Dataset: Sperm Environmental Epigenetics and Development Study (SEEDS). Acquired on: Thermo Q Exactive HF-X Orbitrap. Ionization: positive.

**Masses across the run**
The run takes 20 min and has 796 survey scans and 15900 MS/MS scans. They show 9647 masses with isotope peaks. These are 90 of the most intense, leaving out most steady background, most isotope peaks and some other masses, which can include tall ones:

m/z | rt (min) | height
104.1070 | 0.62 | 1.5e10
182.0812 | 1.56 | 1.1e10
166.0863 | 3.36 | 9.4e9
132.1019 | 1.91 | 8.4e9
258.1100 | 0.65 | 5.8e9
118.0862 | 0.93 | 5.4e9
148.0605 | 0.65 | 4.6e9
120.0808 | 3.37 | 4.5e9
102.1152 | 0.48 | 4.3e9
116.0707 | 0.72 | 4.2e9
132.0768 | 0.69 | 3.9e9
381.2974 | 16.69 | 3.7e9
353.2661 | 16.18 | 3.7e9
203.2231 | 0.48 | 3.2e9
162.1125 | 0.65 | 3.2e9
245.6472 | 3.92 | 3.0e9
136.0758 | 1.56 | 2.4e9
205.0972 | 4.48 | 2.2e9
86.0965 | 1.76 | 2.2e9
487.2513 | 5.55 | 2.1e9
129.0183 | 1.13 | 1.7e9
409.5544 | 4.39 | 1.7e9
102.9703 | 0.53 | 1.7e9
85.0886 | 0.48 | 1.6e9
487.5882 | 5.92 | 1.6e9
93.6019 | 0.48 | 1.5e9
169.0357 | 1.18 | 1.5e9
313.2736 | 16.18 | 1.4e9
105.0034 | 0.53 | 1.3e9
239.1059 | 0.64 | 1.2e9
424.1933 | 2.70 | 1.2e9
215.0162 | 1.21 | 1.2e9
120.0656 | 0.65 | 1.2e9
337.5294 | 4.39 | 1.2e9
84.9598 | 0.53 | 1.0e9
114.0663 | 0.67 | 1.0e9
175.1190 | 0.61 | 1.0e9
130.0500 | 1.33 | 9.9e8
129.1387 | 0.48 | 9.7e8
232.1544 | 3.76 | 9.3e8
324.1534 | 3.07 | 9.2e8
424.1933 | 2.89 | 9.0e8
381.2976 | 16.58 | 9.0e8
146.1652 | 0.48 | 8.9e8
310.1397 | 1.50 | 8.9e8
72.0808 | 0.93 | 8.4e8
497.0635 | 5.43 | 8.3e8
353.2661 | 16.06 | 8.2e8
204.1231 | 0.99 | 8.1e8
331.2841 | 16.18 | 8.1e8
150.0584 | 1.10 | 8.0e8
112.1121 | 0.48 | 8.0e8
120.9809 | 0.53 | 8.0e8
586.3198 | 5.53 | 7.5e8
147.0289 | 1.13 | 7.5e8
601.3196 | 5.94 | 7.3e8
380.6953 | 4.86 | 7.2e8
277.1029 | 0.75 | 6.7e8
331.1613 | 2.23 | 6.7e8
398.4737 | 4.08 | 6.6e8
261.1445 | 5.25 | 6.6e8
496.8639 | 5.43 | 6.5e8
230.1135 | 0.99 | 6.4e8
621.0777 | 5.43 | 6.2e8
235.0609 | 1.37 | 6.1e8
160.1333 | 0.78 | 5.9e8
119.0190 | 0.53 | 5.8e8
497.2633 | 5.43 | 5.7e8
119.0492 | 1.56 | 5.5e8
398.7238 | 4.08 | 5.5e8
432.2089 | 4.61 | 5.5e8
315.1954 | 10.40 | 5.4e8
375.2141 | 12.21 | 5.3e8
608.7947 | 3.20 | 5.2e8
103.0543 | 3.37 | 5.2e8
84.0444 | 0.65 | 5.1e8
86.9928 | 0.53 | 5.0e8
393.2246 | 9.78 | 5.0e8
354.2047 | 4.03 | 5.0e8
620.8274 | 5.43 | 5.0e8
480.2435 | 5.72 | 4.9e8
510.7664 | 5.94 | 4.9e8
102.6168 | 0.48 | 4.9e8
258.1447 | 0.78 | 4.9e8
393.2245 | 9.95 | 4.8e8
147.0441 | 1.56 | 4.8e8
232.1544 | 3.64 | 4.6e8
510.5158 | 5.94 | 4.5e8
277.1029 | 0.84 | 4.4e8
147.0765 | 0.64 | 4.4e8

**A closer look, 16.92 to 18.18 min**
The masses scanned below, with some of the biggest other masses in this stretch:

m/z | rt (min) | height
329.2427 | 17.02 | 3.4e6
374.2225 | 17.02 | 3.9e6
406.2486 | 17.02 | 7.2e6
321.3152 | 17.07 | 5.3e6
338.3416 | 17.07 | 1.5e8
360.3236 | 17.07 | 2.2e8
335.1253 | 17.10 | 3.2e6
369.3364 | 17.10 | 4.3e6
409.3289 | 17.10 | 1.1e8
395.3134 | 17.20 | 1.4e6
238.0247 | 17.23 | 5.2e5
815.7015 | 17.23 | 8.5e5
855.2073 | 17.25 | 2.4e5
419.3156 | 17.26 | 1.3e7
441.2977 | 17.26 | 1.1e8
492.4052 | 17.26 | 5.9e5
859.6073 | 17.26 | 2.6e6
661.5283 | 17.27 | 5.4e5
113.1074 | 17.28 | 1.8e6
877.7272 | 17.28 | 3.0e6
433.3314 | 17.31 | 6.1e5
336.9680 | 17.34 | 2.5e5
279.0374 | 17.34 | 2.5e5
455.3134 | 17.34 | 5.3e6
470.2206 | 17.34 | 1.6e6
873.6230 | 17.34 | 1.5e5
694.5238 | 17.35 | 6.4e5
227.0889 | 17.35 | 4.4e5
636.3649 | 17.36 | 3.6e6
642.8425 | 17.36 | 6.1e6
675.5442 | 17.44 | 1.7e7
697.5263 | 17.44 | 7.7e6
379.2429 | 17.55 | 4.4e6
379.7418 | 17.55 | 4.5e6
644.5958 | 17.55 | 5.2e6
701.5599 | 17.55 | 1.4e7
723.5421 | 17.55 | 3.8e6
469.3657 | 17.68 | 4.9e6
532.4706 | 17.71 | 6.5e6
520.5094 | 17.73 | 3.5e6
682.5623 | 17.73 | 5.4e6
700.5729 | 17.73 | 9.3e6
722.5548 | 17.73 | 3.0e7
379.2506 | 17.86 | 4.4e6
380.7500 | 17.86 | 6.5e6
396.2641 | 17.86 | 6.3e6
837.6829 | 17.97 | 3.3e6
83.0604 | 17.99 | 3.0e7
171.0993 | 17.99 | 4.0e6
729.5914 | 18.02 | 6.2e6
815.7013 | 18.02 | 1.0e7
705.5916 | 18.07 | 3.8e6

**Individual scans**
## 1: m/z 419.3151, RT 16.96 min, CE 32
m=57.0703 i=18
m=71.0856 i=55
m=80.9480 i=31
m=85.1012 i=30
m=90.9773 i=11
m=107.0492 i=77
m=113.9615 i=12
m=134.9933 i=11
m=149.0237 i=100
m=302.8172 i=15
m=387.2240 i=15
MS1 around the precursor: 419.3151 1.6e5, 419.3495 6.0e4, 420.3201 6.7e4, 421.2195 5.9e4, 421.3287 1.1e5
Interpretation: C26H43O4+; most likely C26H42O4 as [M+H]+. No structure assigned.
Peaks:
  m/z 149.0237 C8H5O3+
  m/z 107.0492 C7H7O+
  m/z 85.1012 C6H13+
  m/z 71.0856 C5H11+
  m/z 57.0703 C4H9+

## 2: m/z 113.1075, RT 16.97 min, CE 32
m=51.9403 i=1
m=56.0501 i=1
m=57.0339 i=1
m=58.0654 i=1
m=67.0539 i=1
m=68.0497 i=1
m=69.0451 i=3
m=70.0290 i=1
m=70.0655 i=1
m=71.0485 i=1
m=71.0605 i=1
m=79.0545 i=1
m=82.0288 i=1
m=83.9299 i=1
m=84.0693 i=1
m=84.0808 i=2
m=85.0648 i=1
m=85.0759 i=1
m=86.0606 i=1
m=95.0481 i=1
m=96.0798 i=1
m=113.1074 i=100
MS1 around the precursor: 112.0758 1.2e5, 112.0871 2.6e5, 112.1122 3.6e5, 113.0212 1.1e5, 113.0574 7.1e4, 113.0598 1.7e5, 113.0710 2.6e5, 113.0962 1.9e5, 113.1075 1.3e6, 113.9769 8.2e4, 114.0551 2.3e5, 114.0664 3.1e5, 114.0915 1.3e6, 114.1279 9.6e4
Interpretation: C6H13N2+; most likely C6H12N2 as [M+H]+. No structure assigned.
Peaks:
  m/z 113.1074 precursor
  m/z 85.0759 C4H9N2+ loss of C2H4
  m/z 84.0808 C5H10N+ loss of CH3N
  m/z 71.0605 C3H7N2+ loss of C3H6
  m/z 70.0655 C4H8N+ loss of C2H5N
  m/z 69.0451 C3H5N2+ loss of C3H8
  m/z 68.0497 C4H6N+ loss of C2H7N
  m/z 67.0539 C5H7+ loss of CH6N2
  m/z 58.0654 C3H8N+ loss of C3H5N
  m/z 56.0501 C3H6N+ loss of C3H7N

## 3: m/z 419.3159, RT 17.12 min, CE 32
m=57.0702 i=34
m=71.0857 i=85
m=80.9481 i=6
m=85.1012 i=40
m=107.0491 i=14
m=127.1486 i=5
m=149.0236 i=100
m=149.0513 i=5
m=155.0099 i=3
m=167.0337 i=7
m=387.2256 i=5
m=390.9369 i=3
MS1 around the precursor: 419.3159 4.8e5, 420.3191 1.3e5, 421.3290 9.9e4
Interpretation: Formula only (level 4): ion C26H43O4+; adduct uncertain.
Peaks:
  m/z 167.0337 C8H7O4+
  m/z 149.0236 C8H5O3+
  m/z 127.1486 C9H19+
  m/z 107.0491 C7H7O+
  m/z 85.1012 C6H13+
  m/z 71.0857 C5H11+
  m/z 57.0702 C4H9+

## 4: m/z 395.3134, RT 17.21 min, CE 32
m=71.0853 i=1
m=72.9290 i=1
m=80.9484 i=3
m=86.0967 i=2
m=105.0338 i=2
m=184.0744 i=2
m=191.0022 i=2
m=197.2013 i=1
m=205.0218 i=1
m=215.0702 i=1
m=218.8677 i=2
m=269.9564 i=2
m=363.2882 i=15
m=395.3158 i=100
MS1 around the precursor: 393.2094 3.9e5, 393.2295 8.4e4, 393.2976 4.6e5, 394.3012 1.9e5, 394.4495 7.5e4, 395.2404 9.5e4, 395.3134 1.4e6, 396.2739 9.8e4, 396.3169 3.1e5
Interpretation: Mass differences fit CH4O to 363.2882. Low-mass fragments fit 86.0967 C5H12N+, 71.0853 C5H11+. No confident formula. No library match.

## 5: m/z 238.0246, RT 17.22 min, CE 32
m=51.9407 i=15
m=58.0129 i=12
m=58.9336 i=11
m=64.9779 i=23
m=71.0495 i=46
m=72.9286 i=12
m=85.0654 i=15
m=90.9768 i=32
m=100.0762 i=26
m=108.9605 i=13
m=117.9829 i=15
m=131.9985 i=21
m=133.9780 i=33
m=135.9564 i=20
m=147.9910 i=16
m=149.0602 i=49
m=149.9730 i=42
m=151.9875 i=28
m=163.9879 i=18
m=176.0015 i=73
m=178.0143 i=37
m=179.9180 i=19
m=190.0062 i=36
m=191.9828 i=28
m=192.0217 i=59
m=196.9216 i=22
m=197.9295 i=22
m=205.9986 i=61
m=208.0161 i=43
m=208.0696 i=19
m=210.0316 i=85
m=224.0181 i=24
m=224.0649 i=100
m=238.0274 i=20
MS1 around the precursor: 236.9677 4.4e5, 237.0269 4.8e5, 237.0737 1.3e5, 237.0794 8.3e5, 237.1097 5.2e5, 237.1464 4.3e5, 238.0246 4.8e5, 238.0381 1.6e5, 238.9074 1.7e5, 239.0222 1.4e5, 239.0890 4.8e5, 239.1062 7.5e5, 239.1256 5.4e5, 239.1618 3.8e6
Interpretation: Mass differences fit CH4O to 205.9986, C2H6O to 191.9828. No confident formula. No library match.

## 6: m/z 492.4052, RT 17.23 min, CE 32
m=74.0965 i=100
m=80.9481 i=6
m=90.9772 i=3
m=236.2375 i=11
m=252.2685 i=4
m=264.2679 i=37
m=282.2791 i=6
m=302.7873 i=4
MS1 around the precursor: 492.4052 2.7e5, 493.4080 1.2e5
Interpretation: Level 4: C30H53NO4 | [M+H]+.
Peaks:
  m/z 282.2791 C18H36NO+
  m/z 264.2679 C18H34N+
  m/z 252.2685 C17H34N+
  m/z 236.2375 C16H30N+
  m/z 74.0965 C4H12N+

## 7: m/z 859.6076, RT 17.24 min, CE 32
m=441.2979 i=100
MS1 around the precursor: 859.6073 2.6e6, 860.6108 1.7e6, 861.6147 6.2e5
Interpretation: This mass peaks at the same time as that of scan 1, and together they fit one molecule, C26H42O4, as [M+H]+ there and [2M+Na]+ here. The ion is then C52H84NaO8+.
Peaks:
  m/z 441.2979 C26H42NaO4+

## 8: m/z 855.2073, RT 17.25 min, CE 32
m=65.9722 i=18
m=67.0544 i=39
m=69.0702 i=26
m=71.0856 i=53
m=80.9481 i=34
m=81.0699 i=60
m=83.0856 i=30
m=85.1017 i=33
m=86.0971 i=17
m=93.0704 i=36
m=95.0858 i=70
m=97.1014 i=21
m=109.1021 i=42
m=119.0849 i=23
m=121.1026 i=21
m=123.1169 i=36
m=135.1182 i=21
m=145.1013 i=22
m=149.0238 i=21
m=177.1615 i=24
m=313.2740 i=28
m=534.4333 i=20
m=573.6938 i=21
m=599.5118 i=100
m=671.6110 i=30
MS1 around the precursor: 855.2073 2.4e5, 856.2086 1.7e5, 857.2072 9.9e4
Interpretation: Low-mass fragments fit 145.1013 C11H13+, 123.1169 C9H15+, 97.1014 C7H13+, 95.0858 C7H11+, 93.0704 C7H9+, 86.0971 C5H12N+, 85.1017 C6H13+, 83.0856 C6H11+, 81.0699 C6H9+, 71.0856 C5H11+, 69.0702 C5H9+, 67.0544 C5H7+. Possible markers: 86.0971 (leucine or isoleucine immonium). No confident formula. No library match.

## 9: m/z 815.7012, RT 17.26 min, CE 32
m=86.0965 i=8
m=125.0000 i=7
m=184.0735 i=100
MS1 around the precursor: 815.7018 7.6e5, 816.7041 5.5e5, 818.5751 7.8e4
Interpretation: Lipid SM 42:1;O2 (C47H95N2O6P, [M+H]+); chains and positions are not fixed.
Peaks:
  m/z 184.0735 C5H15NO4P+
  m/z 125.0000 C2H6O4P+
  m/z 86.0965 C5H12N+

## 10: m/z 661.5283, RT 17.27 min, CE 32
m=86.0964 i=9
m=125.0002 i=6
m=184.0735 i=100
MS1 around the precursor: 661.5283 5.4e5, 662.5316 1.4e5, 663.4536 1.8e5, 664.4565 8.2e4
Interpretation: Lipid: SM 31:1;O2 (C36H73N2O6P, [M+H]+).
Peaks:
  m/z 184.0735 C5H15NO4P+
  m/z 125.0002 C2H6O4P+
  m/z 86.0964 C5H12N+

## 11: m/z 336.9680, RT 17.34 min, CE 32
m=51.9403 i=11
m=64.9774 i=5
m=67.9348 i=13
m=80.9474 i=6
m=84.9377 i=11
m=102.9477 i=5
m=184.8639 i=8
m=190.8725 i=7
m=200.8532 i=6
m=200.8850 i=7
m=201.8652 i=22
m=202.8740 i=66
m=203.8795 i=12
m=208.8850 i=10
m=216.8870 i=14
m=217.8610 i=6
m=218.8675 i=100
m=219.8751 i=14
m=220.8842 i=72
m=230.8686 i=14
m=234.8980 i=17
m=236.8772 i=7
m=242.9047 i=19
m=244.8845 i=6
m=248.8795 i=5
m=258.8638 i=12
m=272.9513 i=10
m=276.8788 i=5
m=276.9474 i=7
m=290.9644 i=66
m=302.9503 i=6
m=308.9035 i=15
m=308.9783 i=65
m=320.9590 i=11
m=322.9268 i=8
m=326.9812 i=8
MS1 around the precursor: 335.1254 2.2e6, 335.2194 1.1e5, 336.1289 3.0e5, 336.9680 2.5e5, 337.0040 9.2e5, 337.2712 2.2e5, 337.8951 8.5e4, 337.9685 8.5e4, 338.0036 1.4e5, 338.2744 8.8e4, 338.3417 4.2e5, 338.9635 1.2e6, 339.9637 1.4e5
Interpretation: Reads as inorganic or metal-containing ion. The spectrum may be mixed.

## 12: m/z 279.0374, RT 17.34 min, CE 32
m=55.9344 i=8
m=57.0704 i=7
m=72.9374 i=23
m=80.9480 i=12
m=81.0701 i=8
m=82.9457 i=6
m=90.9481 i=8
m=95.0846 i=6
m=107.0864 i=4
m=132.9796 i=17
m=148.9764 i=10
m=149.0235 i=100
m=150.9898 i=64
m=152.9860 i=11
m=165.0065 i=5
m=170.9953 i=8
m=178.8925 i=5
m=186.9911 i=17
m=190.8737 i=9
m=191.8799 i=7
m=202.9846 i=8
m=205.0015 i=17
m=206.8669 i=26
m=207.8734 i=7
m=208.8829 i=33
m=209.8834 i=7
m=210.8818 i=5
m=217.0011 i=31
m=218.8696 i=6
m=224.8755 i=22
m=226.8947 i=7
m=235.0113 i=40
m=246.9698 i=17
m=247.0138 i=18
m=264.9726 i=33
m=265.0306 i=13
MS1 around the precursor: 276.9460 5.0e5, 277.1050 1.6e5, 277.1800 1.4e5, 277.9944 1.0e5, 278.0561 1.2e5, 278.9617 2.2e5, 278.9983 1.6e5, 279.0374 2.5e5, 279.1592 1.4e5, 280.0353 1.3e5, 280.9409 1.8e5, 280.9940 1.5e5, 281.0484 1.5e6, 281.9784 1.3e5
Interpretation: Low-mass fragments fit 57.0704 C4H9+. Formula candidates: C8H12N2O7P+, score 0.16. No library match. The spectrum may be mixed.

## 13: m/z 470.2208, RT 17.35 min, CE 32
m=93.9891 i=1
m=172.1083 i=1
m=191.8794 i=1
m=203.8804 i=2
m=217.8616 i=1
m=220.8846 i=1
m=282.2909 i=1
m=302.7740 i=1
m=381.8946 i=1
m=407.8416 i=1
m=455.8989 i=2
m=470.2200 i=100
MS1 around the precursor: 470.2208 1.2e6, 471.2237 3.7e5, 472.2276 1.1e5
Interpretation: Ion formula C30H29N3NaO+; adduct and structure open. Another ion of the same compound would help confirm this.

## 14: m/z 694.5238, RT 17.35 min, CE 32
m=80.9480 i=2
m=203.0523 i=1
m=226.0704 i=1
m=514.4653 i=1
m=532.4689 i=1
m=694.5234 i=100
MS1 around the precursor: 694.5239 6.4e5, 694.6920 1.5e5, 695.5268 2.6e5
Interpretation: Ion formula C38H73NNaO8+; adduct and structure open. Another ion of the same compound would help confirm this.

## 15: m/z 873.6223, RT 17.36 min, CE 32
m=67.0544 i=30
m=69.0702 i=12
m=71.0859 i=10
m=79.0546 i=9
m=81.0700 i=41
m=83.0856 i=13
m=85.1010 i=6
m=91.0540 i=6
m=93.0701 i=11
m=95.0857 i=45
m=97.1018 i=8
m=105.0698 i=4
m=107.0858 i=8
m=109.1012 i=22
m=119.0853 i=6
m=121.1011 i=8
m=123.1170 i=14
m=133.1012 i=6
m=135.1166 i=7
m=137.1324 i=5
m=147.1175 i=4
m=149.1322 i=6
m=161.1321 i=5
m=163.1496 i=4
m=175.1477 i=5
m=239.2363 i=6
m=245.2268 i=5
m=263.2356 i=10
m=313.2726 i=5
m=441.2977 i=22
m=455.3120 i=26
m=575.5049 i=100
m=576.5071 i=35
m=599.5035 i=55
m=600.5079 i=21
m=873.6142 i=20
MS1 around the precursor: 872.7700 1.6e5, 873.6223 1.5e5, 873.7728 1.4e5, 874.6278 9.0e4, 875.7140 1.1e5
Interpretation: Low-mass fragments fit 161.1321 C12H17+, 149.1322 C11H17+, 137.1324 C10H17+, 135.1166 C10H15+, 133.1012 C10H13+, 123.1170 C9H15+, 121.1011 C9H13+, 119.0853 C9H11+, 109.1012 C8H13+, 107.0858 C8H11+, 97.1018 C7H13+, 95.0857 C7H11+, 93.0701 C7H9+, 91.0540 C7H7+, 85.1010 C6H13+, 83.0856 C6H11+, 81.0700 C6H9+, 79.0546 C6H7+, 71.0859 C5H11+, 69.0702 C5H9+, 67.0544 C5H7+. No confident formula. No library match.

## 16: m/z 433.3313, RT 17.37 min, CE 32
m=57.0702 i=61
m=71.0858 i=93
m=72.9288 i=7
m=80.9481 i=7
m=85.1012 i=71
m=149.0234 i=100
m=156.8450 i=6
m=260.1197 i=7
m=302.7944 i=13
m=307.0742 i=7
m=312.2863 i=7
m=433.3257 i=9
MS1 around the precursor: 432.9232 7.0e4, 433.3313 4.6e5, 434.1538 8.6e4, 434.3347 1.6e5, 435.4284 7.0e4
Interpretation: C27H45O4+; most likely C27H44O4 as [M+H]+. No structure assigned.
Chance of each structure for C27H44O4 [M+H]+:
  CC(C)CCCCCCCOC(=O)c1ccccc1C(=O)OCCCCCCC(C)C (0.14)
  2-O-decyl 1-O-nonyl benzene-1,2-dicarboxylate, CCCCCCCCCCOC(=O)c1ccccc1C(=O)OCCCCCCCCC (0.09)
  something else (0.77)
Peaks:
  m/z 149.0234 C8H5O3+
  m/z 85.1012 C6H13+
  m/z 71.0858 C5H11+
  m/z 57.0702 C4H9+

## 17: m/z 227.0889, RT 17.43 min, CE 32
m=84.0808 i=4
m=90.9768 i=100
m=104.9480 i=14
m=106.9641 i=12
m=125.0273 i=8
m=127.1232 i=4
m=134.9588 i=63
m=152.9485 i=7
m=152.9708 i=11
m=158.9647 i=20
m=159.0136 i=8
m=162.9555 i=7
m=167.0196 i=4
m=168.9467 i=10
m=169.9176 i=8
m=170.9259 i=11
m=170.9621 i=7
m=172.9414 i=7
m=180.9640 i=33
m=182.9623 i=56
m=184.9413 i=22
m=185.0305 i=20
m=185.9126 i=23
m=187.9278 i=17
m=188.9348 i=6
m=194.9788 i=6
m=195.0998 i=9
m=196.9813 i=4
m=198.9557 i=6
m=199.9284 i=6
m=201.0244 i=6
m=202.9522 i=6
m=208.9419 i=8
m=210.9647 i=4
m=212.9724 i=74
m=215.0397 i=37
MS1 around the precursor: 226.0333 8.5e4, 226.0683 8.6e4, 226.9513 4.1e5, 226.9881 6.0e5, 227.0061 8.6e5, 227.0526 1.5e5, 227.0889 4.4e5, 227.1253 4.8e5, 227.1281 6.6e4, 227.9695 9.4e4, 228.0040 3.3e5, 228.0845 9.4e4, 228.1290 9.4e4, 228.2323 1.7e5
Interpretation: Reads as inorganic or metal-containing ion. The spectrum may be mixed.

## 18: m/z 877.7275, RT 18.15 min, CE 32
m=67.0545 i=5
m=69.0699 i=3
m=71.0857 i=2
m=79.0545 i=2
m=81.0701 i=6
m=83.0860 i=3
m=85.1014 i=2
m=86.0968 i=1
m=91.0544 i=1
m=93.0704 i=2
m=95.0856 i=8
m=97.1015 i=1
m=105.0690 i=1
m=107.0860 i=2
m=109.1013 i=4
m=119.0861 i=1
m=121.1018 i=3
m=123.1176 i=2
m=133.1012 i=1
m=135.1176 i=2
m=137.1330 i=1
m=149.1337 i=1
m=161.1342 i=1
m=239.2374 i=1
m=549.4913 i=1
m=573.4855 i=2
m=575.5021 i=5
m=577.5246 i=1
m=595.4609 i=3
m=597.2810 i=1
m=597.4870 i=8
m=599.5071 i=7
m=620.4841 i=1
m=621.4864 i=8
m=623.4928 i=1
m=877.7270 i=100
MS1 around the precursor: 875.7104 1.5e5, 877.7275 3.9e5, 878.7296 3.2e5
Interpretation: Low-mass fragments fit 137.1330 C10H17+, 133.1012 C10H13+, 121.1018 C9H13+, 119.0861 C9H11+, 109.1013 C8H13+, 107.0860 C8H11+, 97.1015 C7H13+, 95.0856 C7H11+, 93.0704 C7H9+, 91.0544 C7H7+, 86.0968 C5H12N+, 85.1014 C6H13+, 83.0860 C6H11+, 81.0701 C6H9+, 79.0545 C6H7+, 71.0857 C5H11+, 69.0699 C5H9+, 67.0545 C5H7+. Possible markers: 91.0544 (benzyl or tropylium). No confident formula. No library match.

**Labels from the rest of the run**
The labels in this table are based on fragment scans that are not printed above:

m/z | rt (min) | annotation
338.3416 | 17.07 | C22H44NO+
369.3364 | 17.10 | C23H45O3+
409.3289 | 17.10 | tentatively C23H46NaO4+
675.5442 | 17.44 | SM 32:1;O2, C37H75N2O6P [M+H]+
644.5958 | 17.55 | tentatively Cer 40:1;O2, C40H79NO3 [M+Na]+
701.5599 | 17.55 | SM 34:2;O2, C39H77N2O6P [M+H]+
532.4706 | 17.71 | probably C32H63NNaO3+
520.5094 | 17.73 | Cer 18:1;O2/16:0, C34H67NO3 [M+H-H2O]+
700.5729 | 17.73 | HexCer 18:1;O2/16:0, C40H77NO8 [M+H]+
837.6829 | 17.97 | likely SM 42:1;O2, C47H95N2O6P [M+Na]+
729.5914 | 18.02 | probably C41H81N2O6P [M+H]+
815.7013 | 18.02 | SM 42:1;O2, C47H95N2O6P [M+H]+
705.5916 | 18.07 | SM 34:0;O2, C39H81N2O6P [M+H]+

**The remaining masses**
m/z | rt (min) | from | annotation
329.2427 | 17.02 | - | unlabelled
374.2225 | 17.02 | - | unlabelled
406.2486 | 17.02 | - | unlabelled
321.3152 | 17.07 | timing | probably [M+H-NH3]+ of the molecule that gives 338.3416 (C22H43NO)
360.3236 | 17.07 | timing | probably [M+Na]+ of the molecule that gives 338.3416 (C22H43NO)
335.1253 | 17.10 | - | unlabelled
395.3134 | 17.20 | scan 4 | unlabelled
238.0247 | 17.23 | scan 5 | unlabelled
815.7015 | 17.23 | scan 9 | SM 42:1;O2, C47H95N2O6P [M+H]+
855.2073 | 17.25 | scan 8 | unlabelled
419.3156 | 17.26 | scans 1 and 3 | probably C26H42O4 [M+H]+
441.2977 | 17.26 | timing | probably [M+Na]+ of the molecule that gives 419.3156 (C26H42O4)
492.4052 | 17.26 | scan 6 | probably C30H53NO4 [M+H]+
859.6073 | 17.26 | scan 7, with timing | probably [2M+Na]+ of the molecule that gives 419.3156 (C26H42O4)
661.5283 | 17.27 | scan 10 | SM 31:1;O2, C36H73N2O6P [M+H]+
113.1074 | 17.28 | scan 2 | probably C6H12N2 [M+H]+
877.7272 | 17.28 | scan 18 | unlabelled
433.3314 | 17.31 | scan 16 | probably C27H44O4 [M+H]+
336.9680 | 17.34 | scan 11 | probably an inorganic or metal-containing ion
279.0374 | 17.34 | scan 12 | unlabelled
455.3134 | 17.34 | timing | probably [M+Na]+ of the molecule that gives 433.3314 (C27H44O4)
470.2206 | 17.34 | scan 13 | probably C30H29N3NaO+
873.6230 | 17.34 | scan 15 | unlabelled
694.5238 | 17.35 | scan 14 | probably C38H73NNaO8+
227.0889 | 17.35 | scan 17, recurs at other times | probably an inorganic or metal-containing ion (perhaps background, or a peak's tail)
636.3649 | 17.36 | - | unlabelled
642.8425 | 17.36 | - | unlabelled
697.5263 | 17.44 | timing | probably [M+Na]+ of the molecule that gives 675.5442 (SM 32:1;O2)
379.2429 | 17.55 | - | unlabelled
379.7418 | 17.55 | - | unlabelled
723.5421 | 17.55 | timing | probably [M+Na]+ of the molecule that gives 701.5599 (SM 34:2;O2)
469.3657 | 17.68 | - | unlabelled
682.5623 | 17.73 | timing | probably [M+H-H2O]+ of the molecule that gives 700.5729 (HexCer 18:1;O2/16:0)
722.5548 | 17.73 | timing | probably [M+Na]+ of the molecule that gives 700.5729 (HexCer 18:1;O2/16:0)
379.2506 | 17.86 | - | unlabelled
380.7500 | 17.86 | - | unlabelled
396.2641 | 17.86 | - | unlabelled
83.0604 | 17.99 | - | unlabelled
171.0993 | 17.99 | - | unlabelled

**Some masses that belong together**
- At 17.07 min, 3 masses probably come from one molecule, C22H43NO: 338.3416 [M+H]+, 360.3236 [M+Na]+ and 321.3152 [M+H-NH3]+.
- At 17.26 min, 3 masses probably come from one molecule, C26H42O4: 419.3156 [M+H]+, 441.2977 [M+Na]+ and 859.6073 [2M+Na]+.
- At 17.31 min, 2 masses probably come from one molecule, C27H44O4: 433.3314 [M+H]+ and 455.3134 [M+Na]+.
- At 17.44 min, 2 masses probably come from one molecule, SM 32:1;O2 (C37H75N2O6P): 675.5442 [M+H]+ and 697.5263 [M+Na]+.
- At 17.55 min, 2 masses probably come from one molecule, SM 34:2;O2 (C39H77N2O6P): 701.5599 [M+H]+ and 723.5421 [M+Na]+.
- At 17.73 min, 3 masses probably come from one molecule, HexCer 18:1;O2/16:0 (C40H77NO8): 700.5729 [M+H]+, 722.5548 [M+Na]+ and 682.5623 [M+H-H2O]+.